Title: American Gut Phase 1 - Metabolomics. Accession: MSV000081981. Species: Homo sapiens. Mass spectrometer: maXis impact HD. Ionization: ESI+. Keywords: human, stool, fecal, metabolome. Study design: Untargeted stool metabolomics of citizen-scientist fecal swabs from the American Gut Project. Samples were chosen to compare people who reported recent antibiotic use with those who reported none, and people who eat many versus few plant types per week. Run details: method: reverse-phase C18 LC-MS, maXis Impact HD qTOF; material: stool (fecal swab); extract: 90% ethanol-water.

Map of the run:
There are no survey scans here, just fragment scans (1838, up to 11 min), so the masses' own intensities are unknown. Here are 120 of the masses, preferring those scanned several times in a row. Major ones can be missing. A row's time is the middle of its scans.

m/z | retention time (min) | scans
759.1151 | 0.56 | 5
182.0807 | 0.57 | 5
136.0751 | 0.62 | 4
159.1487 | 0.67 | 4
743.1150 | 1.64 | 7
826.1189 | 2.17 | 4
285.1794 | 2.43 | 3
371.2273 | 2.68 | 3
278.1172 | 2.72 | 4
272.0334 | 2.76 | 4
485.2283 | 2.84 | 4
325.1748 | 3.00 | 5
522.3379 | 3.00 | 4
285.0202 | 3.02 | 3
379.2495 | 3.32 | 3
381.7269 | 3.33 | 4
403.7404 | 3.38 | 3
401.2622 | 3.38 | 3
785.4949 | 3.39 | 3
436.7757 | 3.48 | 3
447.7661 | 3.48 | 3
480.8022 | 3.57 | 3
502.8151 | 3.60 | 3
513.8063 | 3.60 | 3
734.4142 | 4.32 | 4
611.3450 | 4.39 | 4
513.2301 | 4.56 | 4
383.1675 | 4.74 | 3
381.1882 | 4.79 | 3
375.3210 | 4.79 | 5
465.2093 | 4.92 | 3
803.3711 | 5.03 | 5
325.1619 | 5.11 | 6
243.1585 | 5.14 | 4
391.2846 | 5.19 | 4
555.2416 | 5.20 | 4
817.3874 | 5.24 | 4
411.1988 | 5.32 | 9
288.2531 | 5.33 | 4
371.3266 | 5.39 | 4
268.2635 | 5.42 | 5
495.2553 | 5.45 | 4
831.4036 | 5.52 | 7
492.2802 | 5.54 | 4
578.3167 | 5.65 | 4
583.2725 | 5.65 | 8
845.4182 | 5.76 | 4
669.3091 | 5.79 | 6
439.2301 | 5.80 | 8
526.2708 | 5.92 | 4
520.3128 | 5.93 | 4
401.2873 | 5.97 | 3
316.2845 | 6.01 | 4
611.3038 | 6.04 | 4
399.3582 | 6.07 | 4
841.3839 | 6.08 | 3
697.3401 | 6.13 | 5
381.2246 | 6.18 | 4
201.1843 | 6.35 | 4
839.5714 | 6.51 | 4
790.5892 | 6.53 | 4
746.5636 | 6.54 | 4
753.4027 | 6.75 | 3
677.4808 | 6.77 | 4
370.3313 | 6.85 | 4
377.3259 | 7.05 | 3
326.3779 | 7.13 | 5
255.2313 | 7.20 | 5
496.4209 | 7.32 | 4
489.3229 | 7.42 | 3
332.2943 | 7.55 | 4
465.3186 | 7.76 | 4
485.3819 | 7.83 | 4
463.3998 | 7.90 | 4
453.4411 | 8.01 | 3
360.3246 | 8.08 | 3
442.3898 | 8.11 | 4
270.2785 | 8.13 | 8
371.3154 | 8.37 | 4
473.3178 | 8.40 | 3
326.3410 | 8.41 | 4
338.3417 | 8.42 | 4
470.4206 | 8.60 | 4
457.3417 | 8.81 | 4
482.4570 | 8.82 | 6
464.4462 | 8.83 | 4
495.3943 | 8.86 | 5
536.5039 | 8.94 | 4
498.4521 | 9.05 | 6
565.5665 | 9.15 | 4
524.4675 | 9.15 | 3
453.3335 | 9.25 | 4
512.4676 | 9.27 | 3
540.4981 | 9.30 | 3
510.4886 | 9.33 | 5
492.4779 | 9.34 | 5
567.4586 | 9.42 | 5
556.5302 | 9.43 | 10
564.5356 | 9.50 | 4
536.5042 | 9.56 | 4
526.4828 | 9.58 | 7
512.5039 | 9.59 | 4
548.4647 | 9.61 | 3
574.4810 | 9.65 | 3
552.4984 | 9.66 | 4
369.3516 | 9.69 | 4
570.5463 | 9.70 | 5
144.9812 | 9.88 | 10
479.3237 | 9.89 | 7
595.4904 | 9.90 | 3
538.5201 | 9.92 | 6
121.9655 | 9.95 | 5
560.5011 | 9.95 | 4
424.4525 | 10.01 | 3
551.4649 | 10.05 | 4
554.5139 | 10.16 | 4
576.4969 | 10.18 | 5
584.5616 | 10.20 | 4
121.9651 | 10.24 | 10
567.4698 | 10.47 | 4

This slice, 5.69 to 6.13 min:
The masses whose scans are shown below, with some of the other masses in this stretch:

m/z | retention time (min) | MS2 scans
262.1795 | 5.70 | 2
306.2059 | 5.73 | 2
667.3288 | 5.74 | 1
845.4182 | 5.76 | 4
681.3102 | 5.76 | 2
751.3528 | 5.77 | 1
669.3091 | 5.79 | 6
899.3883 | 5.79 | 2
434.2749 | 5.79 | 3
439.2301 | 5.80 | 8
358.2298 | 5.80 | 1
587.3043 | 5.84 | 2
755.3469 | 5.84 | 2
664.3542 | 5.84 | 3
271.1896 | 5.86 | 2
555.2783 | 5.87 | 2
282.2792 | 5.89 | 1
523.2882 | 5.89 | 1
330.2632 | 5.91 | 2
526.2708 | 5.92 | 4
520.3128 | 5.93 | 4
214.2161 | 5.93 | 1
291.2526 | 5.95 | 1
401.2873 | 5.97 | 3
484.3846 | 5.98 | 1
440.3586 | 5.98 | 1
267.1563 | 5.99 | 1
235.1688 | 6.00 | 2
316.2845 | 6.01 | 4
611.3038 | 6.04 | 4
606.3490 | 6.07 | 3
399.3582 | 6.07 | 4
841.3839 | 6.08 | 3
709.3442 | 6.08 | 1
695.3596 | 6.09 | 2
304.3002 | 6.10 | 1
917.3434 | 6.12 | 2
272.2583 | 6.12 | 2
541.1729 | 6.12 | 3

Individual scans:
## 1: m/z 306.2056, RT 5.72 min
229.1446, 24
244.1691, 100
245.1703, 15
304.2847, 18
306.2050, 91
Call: C18H28NO3+; most likely C18H27NO3 as [M+H]+. No structure assigned. This scan alone may not settle the call. Confidence 0.83.
Structure candidates for C18H27NO3 [M+H]+, most likely first: 38% Droxypropine, CCC(=O)C1(c2ccccc2)CCN(CCOCCO)CC1; 62% other
Peak assignments: 229.1446: C15H19NO+•; 244.1691: C16H22NO+ (loss of C2H6O2); 306.2050: C18H28NO3+ (precursor)

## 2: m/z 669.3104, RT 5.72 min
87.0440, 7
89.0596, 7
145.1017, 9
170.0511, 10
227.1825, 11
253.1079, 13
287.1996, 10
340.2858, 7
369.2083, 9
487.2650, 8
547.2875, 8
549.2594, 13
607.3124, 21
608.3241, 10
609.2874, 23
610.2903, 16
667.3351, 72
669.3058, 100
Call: Best ion formula, uncertain: C31H50NaO14+. This scan alone may not settle the call.

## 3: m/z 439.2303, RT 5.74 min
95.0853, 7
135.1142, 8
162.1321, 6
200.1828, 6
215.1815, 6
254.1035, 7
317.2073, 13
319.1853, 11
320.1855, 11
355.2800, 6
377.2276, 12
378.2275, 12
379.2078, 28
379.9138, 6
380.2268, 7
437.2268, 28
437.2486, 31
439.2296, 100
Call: Best ion formula, uncertain: C21H36NaO8+. This scan alone may not settle the call.

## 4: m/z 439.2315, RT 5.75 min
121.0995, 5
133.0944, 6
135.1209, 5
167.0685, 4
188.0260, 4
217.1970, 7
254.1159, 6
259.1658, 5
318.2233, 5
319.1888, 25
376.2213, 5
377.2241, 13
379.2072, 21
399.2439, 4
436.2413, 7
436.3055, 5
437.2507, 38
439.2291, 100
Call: Best ion formula, uncertain: C21H36NaO8+. This scan alone may not settle the call.

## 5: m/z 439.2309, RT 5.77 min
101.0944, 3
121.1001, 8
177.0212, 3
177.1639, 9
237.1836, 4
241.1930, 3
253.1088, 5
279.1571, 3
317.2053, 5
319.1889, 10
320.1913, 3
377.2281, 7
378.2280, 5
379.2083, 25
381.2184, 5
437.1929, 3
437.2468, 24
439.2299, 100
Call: Best ion formula, uncertain: C21H36NaO8+. This scan alone may not settle the call. Confidence 0.84.
Peak assignments: 121.1001: C9H13+; 237.1836: C15H25O2+; 241.1930: C18H25+; 279.1571: C16H23O4+; 317.2053: C18H30NaO3+; 319.1889: C19H27O4+; 377.2281: C20H34NaO5+ (loss of CH2O3); 439.2299: C21H36NaO8+ (precursor)

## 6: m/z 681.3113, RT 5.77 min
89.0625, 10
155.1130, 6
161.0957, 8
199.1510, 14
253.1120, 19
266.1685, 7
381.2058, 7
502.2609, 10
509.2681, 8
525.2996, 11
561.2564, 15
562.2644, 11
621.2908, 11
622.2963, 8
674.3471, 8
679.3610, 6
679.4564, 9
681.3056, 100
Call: Best ion formula, uncertain: C32H50NaO14+. This scan alone may not settle the call.

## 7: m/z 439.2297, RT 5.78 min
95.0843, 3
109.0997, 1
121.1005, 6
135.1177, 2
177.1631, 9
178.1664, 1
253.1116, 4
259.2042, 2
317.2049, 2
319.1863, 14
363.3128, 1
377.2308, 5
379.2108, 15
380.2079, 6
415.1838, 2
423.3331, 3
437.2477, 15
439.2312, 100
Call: By mass alone: 121.1005 C9H13+, 109.0997 C8H13+, 95.0843 C7H11+.

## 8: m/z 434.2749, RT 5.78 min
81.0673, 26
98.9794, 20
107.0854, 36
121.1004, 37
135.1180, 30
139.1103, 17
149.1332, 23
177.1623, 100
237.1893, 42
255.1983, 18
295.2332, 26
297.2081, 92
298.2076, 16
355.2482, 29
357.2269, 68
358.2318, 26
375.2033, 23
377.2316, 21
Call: Best ion formula, uncertain: C21H40NO8+. Confidence 0.57.
Peak assignments: 107.0854: C8H11+; 121.1004: C9H13+; 139.1103: C9H15O+; 177.1623: C13H21+; 297.2081: C20H27NO+•; 357.2269: C19H33O6+ (loss of C2H7NO2)

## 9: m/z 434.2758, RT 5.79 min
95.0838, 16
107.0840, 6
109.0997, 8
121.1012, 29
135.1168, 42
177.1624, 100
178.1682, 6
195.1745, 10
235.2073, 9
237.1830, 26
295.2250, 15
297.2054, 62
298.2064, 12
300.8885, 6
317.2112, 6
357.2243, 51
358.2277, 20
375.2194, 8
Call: C21H40NO8+; most likely C21H36O8 as [M+NH4]+. No structure assigned. Confidence 0.96.
Structure candidates for C21H36O8 [M+NH4]+, most likely first: 7% [7-acetyloxy-4,4-bis(3-acetyloxypropyl)heptyl] acetate, CC(=O)OCCCC(CCCOC(C)=O)(CCCOC(C)=O)CCCOC(C)=O; 5% [(2S,3S,4R)-2,3,4-triacetyloxytridecyl] acetate, CCCCCCCCCC(OC(C)=O)C(OC(C)=O)C(COC(C)=O)OC(C)=O; 88% other
Peak assignments: 107.0840: C8H11+; 109.0997: C8H13+; 121.1012: C9H13+; 135.1168: C10H15+; 177.1624: C13H21+; 237.1830: C15H25O2+; 295.2250: C18H31O3+; 297.2054: C17H29O4+; 357.2243: C19H33O6+ (loss of C2H7NO2)

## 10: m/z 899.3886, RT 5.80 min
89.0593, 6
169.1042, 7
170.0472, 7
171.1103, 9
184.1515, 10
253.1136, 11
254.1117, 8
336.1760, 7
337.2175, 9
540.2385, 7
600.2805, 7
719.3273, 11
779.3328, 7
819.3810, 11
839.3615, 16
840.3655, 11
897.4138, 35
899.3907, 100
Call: Neutral losses: C2H4O2 to 839.3615. By mass alone: 89.0593 C4H9O2+. Possible markers: 89.0593 (polyethylene glycol unit).

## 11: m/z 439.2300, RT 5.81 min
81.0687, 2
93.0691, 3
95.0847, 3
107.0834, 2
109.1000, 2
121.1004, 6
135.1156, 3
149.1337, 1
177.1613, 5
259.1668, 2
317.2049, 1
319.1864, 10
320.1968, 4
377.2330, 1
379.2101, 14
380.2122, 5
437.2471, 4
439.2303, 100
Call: Elutes with scan 9, and together they fit one molecule, C21H36O8, as [M+NH4]+ there and [M+Na]+ here. The ion is then C21H36NaO8+.
Peak assignments: 81.0687: C6H9+; 93.0691: C7H9+; 95.0847: C7H11+; 109.1000: C8H13+; 121.1004: C9H13+; 135.1156: C10H15+; 259.1668: C15H24NaO2+; 317.2049: C18H30NaO3+; 319.1864: C17H28NaO4+; 320.1968: C19H28O4+•; 379.2101: C21H31O6+; 439.2303: C21H36NaO8+ (precursor)

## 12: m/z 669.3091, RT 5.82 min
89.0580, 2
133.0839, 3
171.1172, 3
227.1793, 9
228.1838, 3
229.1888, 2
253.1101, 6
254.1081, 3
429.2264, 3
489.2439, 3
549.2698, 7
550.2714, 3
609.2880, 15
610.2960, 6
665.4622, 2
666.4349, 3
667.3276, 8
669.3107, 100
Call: Neutral losses: C2H4O2 to 609.2880, C6H12O6 to 489.2439.

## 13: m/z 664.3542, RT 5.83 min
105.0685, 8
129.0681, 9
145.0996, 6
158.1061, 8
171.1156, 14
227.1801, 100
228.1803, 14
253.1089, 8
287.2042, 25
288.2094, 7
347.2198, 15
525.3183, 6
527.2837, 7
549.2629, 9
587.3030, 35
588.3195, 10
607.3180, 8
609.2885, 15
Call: Best ion formula, uncertain: C31H54NO14+. This ion alone may not settle the call.

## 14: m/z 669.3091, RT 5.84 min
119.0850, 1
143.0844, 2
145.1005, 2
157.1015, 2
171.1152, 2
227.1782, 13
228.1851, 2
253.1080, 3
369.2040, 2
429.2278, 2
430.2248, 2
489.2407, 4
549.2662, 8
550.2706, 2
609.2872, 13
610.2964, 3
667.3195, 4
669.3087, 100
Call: Best ion formula, uncertain: C31H50NaO14+. Confidence 0.71.
Peak assignments: 119.0850: C9H11+; 143.0844: C11H11+; 145.1005: C11H13+; 171.1152: C13H15+; 227.1782: C17H23+; 228.1851: C17H24+•; 429.2278: C18H37O11+; 489.2407: C25H38NaO8+; 610.2964: C31H46O12+•; 669.3087: C31H50NaO14+ (precursor)

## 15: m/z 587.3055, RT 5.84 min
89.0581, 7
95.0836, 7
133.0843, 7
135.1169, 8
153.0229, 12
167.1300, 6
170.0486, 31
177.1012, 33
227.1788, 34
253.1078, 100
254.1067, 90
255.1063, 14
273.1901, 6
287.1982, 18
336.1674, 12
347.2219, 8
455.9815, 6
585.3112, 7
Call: Best ion formula, uncertain: C29H47O12+. This scan alone may not settle the call.

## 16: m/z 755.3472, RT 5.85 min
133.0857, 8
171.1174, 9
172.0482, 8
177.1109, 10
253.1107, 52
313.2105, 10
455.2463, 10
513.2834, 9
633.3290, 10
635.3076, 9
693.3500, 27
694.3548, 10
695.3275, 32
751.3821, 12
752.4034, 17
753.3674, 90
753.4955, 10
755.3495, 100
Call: By mass alone: 133.0857 C6H13O3+.

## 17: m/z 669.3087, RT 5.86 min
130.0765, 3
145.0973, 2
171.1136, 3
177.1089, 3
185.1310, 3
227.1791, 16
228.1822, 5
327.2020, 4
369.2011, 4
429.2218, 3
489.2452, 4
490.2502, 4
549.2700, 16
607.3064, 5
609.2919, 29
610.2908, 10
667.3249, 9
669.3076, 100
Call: Best ion formula, uncertain: C31H50NaO14+.

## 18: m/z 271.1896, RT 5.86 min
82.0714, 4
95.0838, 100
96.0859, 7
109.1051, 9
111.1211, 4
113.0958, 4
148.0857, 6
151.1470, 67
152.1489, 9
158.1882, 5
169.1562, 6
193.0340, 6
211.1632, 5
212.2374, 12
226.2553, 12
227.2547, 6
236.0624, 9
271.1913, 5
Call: Best ion formula, uncertain: C15H27O4+. Much of the strong signal is not assigned to this ion.

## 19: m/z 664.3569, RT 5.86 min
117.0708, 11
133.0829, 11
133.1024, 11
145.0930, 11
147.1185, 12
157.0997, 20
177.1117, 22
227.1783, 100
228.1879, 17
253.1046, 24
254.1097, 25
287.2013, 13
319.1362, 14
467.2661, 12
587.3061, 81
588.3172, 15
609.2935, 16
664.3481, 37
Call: Best ion formula, uncertain: C31H54NO14+. This ion alone may not settle the call. Confidence 0.59.
Peak assignments: 157.0997: C12H13+; 177.1117: C8H17O4+; 227.1783: C17H23+; 253.1046: C13H17O5+; 319.1362: C14H23O8+; 467.2661: C28H37NO5+•; 587.3061: C29H47O12+ (loss of C2H7NO2); 588.3172: C25H50NO14+ (loss of C6H4); 609.2935: C27H47NO14+•; 664.3481: C31H54NO14+ (precursor)

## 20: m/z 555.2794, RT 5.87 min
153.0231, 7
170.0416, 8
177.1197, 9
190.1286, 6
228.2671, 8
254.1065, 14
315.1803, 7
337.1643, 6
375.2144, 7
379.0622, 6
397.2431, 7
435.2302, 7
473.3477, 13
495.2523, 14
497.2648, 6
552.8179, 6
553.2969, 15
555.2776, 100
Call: Neutral losses: C6H12O6 to 375.2144.

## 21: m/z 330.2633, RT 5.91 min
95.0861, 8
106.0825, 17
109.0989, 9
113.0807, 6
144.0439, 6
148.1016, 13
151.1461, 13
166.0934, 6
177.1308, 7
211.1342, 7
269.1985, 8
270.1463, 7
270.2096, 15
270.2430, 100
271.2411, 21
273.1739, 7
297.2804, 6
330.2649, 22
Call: Best ion formula, uncertain: C18H36NO4+.

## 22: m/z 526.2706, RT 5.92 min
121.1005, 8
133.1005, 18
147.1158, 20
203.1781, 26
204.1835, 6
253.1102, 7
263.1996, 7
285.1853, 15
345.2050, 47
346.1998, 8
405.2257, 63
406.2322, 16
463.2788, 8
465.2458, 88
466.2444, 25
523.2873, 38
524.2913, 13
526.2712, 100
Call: By mass alone: 147.1158 C11H15+, 133.1005 C10H13+, 121.1005 C9H13+.

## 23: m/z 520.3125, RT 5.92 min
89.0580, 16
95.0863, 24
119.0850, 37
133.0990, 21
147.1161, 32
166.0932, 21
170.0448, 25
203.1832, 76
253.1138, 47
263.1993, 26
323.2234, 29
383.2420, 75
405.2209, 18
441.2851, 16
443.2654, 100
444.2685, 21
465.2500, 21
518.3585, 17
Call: Best ion formula, uncertain: C25H46NO10+. This scan alone may not settle the call.

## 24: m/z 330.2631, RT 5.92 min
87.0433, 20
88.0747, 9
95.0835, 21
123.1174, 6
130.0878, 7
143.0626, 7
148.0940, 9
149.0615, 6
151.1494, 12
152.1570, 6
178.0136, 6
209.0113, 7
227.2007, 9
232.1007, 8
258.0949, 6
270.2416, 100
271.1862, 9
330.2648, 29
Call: C18H36NO4+; most likely C18H35NO4 as [M+H]+. No structure assigned. Confidence 0.79.
Structure candidates for C18H35NO4 [M+H]+, most likely first: 14% 3-[2-carboxyethyl(dodecyl)amino]propanoic acid, CCCCCCCCCCCCN(CCC(=O)O)CCC(=O)O; 4% 2-[dodecanoyl(2-hydroxyethyl)amino]ethyl acetate, CCCCCCCCCCCC(=O)N(CCO)CCOC(C)=O; 82% other
Peak assignments: 87.0433: C4H7O2+; 88.0747: C4H10NO+; 270.2416: C16H32NO2+ (loss of C2H4O2); 330.2648: C18H36NO4+ (precursor)

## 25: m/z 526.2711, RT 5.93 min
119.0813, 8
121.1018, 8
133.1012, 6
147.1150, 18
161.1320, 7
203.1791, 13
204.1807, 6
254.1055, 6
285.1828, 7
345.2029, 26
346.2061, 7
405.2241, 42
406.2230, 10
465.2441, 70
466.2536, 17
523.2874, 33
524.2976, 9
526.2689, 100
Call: By mass alone: 161.1320 C12H17+, 133.1012 C10H13+.

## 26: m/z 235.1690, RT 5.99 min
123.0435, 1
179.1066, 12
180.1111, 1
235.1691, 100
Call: C15H22O2, seen as [M+H]+; assigned to 3,5-Ditert-butyl-4-hydroxybenzaldehyde, CC(C)(C)c1cc(C=O)cc(C(C)(C)C)c1O. Confidence 0.91.
Structure candidates for C15H22O2 [M+H]+, most likely first: 91% 3,5-Ditert-butyl-4-hydroxybenzaldehyde, CC(C)(C)c1cc(C=O)cc(C(C)(C)C)c1O; 5% 3,5-Di-tert-butylsalicylaldehyde, CC(C)(C)c1cc(C=O)c(O)c(C(C)(C)C)c1; 4% other
Peak assignments: 123.0435: C7H7O2+; 179.1066: C11H15O2+ (*c1cc(C=O)cc(C(C)(C)C)c1O); 235.1691: C15H23O2+ (precursor)

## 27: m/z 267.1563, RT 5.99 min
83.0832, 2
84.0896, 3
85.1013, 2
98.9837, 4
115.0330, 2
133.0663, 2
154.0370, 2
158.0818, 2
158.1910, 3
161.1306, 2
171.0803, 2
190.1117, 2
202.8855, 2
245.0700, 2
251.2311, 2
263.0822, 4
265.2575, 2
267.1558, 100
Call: Best ion formula, uncertain: C13H24NaO4+. This scan alone may not settle the call.

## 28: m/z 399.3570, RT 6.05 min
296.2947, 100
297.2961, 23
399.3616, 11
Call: [M+H]+ of C23H46N2O3; probably pendecamaine, CCCCCCCCCCCCCCCC(=O)NCCC[N+](C)(C)CC(=O)[O-] or a near isomer. Confidence 0.80. Likely class: Carboxylic acids and derivatives.
Peak assignments: 296.2947: C19H38NO+

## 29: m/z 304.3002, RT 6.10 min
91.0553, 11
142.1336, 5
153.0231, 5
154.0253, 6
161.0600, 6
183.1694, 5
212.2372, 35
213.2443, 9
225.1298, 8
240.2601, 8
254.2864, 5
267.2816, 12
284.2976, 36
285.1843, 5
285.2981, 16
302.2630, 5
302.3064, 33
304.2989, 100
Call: Best ion formula, uncertain: C21H38N+. This scan alone may not settle the call.

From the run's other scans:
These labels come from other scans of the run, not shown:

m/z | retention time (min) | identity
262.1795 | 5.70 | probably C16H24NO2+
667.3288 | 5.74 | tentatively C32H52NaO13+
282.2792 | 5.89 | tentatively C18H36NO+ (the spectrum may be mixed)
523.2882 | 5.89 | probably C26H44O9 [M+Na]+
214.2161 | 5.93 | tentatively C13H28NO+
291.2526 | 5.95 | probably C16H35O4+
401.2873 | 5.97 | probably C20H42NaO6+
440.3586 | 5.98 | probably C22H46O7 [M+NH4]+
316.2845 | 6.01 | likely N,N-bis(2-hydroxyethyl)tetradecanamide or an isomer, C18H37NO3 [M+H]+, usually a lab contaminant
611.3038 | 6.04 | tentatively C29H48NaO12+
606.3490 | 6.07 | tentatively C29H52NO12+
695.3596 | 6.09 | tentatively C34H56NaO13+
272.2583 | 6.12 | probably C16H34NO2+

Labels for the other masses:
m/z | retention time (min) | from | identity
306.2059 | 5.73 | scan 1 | probably C18H27NO3 [M+H]+
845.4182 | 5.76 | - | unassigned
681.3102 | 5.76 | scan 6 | tentatively C32H50NaO14+
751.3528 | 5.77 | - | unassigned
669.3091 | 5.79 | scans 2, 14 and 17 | tentatively C31H50NaO14+
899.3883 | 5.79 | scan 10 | unassigned
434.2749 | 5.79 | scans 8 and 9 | probably C21H36O8 [M+NH4]+
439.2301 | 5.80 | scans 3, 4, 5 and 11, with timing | probably [M+Na]+ of the molecule that gives 434.2749 (C21H36O8)
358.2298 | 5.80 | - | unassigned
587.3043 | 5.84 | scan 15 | tentatively C29H47O12+
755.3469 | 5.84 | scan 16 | unassigned
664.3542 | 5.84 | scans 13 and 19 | tentatively C31H54NO14+
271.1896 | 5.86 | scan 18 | tentatively C15H27O4+ (the spectrum may be mixed)
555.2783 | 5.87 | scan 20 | unassigned
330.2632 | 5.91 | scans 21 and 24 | probably C18H35NO4 [M+H]+
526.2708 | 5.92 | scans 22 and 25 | unassigned
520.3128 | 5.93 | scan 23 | tentatively C25H46NO10+
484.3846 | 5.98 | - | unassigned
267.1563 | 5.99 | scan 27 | tentatively C13H24NaO4+
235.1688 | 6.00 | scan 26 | 3,5-Ditert-butyl-4-hydroxybenzaldehyde, C15H22O2 [M+H]+, usually a lab contaminant
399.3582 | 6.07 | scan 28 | likely pendecamaine or an isomer, C23H46N2O3 [M+H]+, usually a lab contaminant
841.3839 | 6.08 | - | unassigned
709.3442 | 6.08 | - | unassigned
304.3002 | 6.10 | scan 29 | tentatively C21H38N+
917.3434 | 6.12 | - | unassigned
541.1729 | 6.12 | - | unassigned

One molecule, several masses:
- At 5.79 min, 2 masses probably come from one molecule, C21H36O8: 434.2749 [M+NH4]+ and 439.2301 [M+Na]+.